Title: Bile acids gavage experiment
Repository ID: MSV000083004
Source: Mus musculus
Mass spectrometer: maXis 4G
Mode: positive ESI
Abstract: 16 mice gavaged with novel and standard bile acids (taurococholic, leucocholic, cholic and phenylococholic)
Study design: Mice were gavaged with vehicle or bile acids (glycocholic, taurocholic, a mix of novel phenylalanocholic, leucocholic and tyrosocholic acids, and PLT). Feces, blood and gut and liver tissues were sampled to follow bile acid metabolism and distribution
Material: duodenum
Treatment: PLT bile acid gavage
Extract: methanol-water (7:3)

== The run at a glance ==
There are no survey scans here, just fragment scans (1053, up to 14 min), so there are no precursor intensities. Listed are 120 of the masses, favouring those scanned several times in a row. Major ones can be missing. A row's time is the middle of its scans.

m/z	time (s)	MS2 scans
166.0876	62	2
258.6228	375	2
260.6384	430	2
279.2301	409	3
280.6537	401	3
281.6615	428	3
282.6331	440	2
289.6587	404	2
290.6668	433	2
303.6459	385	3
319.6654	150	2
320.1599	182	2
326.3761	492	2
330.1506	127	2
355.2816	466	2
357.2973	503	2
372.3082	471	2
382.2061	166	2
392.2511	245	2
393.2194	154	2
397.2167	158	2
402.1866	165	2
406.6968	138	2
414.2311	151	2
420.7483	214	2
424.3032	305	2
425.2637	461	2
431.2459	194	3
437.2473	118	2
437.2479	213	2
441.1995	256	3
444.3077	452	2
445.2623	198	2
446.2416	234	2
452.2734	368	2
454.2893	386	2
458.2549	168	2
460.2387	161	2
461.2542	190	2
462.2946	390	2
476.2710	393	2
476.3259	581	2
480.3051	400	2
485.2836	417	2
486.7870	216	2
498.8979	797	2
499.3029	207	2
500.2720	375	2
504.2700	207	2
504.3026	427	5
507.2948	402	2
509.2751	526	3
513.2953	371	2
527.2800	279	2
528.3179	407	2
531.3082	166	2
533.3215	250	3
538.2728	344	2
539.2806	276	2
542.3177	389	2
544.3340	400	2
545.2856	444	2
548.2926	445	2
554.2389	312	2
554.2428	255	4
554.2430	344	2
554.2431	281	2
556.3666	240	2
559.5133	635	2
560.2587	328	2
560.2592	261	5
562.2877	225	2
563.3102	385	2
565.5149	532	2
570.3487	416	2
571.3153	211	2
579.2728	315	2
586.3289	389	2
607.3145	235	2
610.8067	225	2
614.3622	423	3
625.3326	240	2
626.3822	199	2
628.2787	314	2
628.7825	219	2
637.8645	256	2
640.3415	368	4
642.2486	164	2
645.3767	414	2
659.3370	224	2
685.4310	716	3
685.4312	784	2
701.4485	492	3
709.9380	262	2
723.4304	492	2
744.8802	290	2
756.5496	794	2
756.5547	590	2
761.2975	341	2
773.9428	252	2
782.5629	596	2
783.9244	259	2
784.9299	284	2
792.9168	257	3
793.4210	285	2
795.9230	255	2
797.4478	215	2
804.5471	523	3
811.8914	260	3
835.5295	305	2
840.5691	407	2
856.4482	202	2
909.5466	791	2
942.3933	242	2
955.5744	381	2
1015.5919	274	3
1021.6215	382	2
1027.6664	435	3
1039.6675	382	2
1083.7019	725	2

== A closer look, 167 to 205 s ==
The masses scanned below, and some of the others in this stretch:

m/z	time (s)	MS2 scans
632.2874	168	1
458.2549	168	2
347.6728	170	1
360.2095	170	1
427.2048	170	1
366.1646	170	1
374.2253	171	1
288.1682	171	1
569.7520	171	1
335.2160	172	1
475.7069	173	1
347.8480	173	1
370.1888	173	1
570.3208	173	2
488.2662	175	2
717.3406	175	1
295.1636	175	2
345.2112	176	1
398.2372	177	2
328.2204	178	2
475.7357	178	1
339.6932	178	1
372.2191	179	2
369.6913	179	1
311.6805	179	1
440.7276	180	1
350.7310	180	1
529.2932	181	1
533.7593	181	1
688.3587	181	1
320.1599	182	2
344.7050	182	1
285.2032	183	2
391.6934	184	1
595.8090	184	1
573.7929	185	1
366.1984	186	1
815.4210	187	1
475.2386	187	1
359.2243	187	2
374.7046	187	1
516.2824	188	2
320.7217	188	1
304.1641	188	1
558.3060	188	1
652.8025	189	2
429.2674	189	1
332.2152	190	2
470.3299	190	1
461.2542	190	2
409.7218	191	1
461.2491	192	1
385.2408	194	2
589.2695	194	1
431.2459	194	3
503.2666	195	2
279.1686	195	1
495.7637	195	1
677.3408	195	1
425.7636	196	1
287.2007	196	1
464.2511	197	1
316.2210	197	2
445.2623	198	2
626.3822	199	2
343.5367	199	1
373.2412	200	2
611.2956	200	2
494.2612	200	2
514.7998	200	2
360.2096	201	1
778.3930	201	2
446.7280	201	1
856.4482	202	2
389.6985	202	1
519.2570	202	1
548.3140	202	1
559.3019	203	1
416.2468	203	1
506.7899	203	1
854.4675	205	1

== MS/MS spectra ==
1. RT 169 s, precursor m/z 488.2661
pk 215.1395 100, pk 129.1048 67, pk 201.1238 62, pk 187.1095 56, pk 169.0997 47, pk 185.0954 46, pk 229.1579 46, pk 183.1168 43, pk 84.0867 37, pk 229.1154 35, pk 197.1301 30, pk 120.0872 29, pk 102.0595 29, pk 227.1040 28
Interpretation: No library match. Formula: undetermined.

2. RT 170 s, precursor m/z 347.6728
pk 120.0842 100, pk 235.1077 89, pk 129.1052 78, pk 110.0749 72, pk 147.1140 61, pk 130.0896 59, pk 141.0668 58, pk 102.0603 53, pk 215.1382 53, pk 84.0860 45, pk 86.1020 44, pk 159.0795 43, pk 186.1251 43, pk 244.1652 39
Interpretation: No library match. Formula: undetermined.

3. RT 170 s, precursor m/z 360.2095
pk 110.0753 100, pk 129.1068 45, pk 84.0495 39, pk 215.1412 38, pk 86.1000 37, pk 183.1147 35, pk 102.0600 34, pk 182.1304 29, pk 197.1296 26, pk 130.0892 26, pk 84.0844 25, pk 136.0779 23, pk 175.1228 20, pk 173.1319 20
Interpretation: Ion formula probably C16H30N3O6+. This scan alone may not settle the call. Much of the strong signal is not assigned to this ion.

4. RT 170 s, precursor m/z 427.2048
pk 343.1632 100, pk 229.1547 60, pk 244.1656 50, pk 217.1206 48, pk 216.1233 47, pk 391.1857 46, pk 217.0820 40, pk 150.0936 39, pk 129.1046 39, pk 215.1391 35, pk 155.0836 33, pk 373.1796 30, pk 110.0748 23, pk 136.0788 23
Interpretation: Ion formula probably C20H31N2O8+. Confidence 0.54.
Peak assignments: 391.1857 C20H27N2O6+ loss of 2 H2O | 343.1632 C16H25NO7+• | 229.1547 C11H21N2O3+ loss of C9H10O5 | 217.0820 C8H13N2O5+ | 216.1233 C10H18NO4+ | 215.1391 C10H19N2O3+

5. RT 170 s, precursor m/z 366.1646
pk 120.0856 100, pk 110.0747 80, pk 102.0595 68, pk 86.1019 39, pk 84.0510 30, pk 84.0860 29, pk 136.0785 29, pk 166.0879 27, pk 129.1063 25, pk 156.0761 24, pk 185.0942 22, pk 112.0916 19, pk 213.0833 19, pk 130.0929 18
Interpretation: Ion formula probably C17H24N3O6+. This scan alone may not settle the call. Much of the strong signal is not assigned to this ion.

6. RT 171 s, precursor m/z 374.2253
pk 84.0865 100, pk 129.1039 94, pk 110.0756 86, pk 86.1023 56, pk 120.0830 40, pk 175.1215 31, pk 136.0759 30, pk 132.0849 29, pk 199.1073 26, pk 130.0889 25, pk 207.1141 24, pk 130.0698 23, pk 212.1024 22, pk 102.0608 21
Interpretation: Ion formula probably C17H32N3O6+. This ion alone may not settle the call. Much of the strong signal is not assigned to this ion.

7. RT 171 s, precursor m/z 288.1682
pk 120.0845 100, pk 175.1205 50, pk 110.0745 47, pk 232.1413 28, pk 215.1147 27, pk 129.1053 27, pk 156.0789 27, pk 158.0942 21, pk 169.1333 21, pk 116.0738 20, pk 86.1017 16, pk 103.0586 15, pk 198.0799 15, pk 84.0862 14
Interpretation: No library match. Formula: undetermined.

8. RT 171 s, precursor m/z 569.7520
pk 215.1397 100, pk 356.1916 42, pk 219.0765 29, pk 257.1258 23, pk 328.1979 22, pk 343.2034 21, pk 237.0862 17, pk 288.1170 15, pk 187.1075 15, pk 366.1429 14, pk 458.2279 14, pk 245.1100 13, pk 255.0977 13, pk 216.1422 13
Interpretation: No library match. Formula: undetermined.

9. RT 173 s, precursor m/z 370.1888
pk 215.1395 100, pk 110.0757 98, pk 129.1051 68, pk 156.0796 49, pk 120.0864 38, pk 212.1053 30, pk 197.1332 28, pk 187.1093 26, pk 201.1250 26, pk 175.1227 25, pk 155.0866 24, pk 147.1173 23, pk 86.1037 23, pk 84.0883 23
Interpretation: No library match. Formula: undetermined. Small ions: 155.0866 C12H11+, 147.1173 C11H15+.

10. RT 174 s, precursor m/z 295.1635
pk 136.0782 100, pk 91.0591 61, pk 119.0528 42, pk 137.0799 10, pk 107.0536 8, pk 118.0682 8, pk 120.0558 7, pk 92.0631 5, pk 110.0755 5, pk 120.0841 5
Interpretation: The ion is C15H23N2O4+. This scan alone may not settle the call. Much of the strong signal is not assigned to this ion.

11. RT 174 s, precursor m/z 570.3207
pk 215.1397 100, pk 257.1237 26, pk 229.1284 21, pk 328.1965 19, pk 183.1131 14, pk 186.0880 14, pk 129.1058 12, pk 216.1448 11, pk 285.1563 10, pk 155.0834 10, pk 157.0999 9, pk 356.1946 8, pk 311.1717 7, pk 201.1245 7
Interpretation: C25H44N7O8+; most likely C25H43N7O8 as [M+H]+. No structure assigned. Confidence 0.71.
Peak assignments: 356.1946 C15H26N5O5+ | 229.1284 C7H15N7O2+• | 215.1397 C10H19N2O3+ | 201.1245 C9H17N2O3+ | 186.0880 C7H12N3O3+ | 183.1131 C9H15N2O2+

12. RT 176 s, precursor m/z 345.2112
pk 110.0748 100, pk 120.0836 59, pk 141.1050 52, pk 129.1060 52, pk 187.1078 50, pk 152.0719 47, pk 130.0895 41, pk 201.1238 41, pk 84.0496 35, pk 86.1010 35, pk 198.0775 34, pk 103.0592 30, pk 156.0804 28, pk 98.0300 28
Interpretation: The ion is C15H29N4O5+. This scan alone may not settle the call. Much of the strong signal is not assigned to this ion.

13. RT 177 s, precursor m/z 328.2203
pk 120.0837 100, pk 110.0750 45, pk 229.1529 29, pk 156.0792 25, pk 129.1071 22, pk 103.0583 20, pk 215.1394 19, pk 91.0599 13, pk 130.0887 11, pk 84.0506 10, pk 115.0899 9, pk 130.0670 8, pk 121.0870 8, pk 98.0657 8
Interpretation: Ion formula probably C16H30N3O4+. This scan alone may not settle the call. Much of the strong signal is not assigned to this ion.

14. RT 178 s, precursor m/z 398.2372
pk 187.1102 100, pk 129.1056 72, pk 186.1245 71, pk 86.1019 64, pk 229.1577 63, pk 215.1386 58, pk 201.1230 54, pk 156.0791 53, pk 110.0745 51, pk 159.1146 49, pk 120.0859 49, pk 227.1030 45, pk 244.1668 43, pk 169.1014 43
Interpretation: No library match. Formula: undetermined. Small ions: 169.1014 C13H13+.

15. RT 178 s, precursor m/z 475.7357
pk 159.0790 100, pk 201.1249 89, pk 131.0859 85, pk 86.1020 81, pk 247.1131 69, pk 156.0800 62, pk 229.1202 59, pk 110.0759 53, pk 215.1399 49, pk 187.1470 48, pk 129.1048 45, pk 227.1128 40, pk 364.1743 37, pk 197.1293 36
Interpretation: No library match. Formula: undetermined. Small ions: 131.0859 C10H11+.

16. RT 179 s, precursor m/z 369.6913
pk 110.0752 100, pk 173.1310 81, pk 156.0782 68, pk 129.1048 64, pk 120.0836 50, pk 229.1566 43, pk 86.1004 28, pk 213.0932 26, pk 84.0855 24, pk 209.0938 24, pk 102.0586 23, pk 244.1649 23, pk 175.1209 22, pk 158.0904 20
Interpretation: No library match. Formula: undetermined.

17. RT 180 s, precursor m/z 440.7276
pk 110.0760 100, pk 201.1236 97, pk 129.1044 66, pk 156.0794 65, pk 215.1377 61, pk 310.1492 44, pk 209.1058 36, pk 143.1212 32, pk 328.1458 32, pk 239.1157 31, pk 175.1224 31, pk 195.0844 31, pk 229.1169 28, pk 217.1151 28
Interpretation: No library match. Formula: undetermined.

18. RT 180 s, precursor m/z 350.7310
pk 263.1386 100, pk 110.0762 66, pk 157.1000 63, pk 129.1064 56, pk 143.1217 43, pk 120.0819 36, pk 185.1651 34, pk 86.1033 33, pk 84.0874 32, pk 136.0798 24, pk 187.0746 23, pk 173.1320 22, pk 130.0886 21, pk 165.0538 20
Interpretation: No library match. Formula: undetermined. Small ions: 120.0819 C8H10N+. Often a marker: 120.0819 (phenylalanine immonium); isomers are possible.

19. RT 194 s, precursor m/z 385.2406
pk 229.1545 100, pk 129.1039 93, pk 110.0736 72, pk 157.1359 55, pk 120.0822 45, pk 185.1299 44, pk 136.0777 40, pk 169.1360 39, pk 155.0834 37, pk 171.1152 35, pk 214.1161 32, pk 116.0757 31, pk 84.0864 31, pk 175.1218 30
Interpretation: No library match. Formula: undetermined.

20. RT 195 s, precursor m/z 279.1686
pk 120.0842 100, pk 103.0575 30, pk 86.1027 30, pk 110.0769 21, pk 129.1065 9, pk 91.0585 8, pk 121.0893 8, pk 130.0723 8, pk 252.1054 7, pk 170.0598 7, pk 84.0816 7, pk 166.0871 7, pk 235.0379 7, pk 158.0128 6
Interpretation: The ion is C15H23N2O3+. Much of the strong signal is not assigned to this ion.

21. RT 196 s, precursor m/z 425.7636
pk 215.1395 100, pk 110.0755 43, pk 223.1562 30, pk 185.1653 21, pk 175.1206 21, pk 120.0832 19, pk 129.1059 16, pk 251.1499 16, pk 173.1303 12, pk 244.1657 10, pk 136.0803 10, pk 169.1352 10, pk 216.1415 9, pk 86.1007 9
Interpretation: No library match. Formula: undetermined.

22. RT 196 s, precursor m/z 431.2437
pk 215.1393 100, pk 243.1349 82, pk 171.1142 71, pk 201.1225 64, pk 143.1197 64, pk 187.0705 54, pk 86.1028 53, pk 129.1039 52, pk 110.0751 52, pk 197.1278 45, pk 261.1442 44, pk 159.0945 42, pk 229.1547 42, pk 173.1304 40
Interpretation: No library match. Formula: undetermined.

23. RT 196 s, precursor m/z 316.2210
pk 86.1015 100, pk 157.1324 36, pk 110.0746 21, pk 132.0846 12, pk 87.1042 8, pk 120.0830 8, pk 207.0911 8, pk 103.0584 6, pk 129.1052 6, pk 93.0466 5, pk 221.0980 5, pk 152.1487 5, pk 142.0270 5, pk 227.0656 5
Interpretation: Ion formula probably C15H30N3O4+. This scan alone may not settle the call. Much of the strong signal is not assigned to this ion.

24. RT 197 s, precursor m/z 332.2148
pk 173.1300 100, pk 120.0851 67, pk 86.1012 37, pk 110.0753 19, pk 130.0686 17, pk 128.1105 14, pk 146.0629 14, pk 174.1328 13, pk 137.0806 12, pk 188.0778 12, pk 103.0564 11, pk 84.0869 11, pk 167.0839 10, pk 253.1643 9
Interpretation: Ion formula probably C15H30N3O5+. This spectrum alone may not be enough to confirm it. Much of the strong signal is not assigned to this ion.

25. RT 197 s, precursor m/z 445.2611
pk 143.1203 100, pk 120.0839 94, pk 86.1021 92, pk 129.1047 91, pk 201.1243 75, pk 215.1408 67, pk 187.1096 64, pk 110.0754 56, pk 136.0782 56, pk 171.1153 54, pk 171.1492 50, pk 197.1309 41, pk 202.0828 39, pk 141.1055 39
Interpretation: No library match. Formula: undetermined.

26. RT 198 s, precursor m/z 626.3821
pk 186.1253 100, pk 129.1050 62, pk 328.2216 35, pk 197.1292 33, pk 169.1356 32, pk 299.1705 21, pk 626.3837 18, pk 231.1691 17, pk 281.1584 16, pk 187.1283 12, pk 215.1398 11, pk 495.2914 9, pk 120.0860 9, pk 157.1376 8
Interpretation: C29H52N7O8+; most likely C29H51N7O8 as [M+H]+. No structure assigned. Confidence 0.82.
Peak assignments: 626.3837 C29H52N7O8+ (precursor) | 495.2914 C23H39N6O6+ loss of C6H13NO2 | 215.1398 C10H19N2O3+ | 197.1292 C10H17N2O2+

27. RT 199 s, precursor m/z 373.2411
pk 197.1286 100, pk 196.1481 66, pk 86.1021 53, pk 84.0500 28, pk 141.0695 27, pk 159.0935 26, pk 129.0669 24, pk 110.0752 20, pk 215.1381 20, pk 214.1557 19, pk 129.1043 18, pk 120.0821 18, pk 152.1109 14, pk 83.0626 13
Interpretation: The ion is C17H33N4O5+. This scan alone may not settle the call. Much of the strong signal is not assigned to this ion.

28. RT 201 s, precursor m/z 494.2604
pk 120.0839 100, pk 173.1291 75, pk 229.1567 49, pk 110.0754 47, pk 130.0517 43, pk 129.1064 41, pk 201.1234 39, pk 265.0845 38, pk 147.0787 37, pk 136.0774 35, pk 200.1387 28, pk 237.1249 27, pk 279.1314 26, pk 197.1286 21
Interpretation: C23H36N5O7+; most likely C23H35N5O7 as [M+H]+. No structure assigned. This scan alone may not settle the call. Confidence 0.74.
Structure candidates for C23H35N5O7 [M+H]+, most likely first: 0.06 CCC(C)C(NC(=O)C(N)CO)C(=O)NC(Cc1ccccc1)C(=O)NC(CCC(N)=O)C(=O)O (in silico) | 0.04 CC(C)CC(NC(=O)C(N)CO)C(=O)NC(Cc1ccccc1)C(=O)NC(CCC(N)=O)C(=O)O (in silico) | 0.90 not listed
Peak assignments: 279.1314 C9H19N4O6+ | 265.0845 C15H11N3O2+• | 237.1249 C12H17N2O3+ | 229.1567 C14H19N3+• | 201.1234 C9H17N2O3+ | 200.1387 C9H18N3O2+ | 197.1286 C10H17N2O2+ | 173.1291 C8H17N2O2+ | 147.0787 C8H9N3+•

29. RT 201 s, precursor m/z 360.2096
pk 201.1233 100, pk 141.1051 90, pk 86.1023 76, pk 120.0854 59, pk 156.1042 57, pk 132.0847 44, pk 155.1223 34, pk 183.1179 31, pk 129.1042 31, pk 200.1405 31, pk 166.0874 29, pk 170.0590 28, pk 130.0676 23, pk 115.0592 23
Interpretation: The ion is C16H30N3O6+. This scan alone may not settle the call. Much of the strong signal is not assigned to this ion.

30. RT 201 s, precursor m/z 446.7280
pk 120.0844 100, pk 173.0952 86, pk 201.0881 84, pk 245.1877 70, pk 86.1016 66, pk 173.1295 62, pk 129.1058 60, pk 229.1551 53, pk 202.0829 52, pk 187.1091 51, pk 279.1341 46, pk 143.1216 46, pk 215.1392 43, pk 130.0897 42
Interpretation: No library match. Formula: undetermined.

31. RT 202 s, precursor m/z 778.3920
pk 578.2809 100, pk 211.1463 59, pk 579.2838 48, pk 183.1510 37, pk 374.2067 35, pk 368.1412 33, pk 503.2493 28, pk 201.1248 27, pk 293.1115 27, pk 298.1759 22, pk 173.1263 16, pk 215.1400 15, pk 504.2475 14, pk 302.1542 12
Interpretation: C36H56N7O12+; most likely C36H55N7O12 as [M+H]+. No structure assigned. Confidence 0.94. Class: Polypeptides.
Peak assignments: 302.1542 C21H20NO+ | 298.1759 C14H24N3O4+ | 215.1400 C10H19N2O3+ | 201.1248 C9H17N2O3+

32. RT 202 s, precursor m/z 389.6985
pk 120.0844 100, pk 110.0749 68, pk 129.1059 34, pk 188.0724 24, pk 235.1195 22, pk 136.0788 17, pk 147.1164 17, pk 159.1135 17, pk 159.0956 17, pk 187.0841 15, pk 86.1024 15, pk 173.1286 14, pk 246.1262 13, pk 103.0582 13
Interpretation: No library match. Formula: undetermined. Small ions: 147.1164 C11H15+.

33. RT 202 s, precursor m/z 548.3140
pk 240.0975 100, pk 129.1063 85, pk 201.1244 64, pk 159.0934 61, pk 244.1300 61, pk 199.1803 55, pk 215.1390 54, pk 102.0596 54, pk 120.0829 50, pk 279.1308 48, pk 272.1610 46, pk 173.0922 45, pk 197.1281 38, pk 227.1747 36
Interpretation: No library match. Formula: undetermined. Small ions: 173.0922 C7H13N2O3+.

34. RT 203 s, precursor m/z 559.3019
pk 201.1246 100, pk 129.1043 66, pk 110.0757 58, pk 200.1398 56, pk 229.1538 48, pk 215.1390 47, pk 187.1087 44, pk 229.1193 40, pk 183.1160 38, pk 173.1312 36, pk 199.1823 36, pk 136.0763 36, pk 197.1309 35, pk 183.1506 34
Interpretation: Ion formula probably C24H43N6O9+. This scan alone may not settle the call. Confidence 0.69.
Peak assignments: 215.1390 C10H19N2O3+ | 201.1246 C9H17N2O3+ | 200.1398 C9H18N3O2+ | 187.1087 C8H15N2O3+ | 183.1506 C10H19N2O+ | 136.0763 C8H10NO+

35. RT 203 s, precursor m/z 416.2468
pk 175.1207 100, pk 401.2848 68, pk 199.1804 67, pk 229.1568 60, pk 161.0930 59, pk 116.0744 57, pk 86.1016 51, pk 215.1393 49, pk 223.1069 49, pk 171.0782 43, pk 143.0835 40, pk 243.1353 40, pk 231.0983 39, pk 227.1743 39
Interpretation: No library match. Formula: undetermined.

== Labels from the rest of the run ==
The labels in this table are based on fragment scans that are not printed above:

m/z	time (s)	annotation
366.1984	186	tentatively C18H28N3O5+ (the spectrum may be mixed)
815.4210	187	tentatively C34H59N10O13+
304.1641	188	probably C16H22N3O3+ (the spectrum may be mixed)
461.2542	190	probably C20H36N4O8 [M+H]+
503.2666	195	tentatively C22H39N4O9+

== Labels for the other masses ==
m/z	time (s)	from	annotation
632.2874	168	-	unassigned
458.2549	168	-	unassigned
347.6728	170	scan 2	unassigned
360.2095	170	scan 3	tentatively C16H30N3O6+ (the spectrum may be mixed)
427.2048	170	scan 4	tentatively C20H31N2O8+
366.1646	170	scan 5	tentatively C17H24N3O6+ (the spectrum may be mixed)
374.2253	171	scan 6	tentatively C17H32N3O6+ (the spectrum may be mixed)
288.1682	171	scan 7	unassigned
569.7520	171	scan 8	unassigned
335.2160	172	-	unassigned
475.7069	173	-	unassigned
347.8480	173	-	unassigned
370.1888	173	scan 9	unassigned
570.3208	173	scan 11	probably C25H43N7O8 [M+H]+
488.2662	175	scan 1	unassigned
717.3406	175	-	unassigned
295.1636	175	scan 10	probably C15H23N2O4+ (the spectrum may be mixed)
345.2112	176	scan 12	probably C15H29N4O5+ (the spectrum may be mixed)
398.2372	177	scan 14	unassigned
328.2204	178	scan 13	tentatively C16H30N3O4+ (the spectrum may be mixed)
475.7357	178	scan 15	unassigned
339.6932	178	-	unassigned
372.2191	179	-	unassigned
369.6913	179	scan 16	unassigned
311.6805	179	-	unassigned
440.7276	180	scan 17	unassigned
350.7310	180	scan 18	unassigned
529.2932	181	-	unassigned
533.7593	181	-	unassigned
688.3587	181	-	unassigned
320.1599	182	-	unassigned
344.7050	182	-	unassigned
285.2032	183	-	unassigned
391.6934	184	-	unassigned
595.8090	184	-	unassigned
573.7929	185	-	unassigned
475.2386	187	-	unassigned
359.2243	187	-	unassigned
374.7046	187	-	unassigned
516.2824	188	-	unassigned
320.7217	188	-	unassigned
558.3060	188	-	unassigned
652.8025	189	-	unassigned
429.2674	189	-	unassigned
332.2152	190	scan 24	tentatively C15H30N3O5+ (the spectrum may be mixed)
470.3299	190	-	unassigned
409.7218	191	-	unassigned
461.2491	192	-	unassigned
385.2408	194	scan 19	unassigned
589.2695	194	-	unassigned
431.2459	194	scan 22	unassigned
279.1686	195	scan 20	probably C15H23N2O3+ (the spectrum may be mixed)
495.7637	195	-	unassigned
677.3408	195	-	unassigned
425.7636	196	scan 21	unassigned
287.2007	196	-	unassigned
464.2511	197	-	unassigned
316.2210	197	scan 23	tentatively C15H30N3O4+ (the spectrum may be mixed)
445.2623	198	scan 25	unassigned
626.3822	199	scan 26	probably C29H51N7O8 [M+H]+
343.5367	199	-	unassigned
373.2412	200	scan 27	probably C17H33N4O5+ (the spectrum may be mixed)
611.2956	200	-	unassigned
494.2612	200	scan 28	probably C23H35N5O7 [M+H]+
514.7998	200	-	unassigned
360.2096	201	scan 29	probably C16H30N3O6+ (the spectrum may be mixed)
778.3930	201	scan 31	probably C36H55N7O12 [M+H]+
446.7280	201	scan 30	unassigned
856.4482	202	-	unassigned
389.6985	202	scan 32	unassigned
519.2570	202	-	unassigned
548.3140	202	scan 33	unassigned
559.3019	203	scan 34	tentatively C24H43N6O9+
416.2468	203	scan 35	unassigned
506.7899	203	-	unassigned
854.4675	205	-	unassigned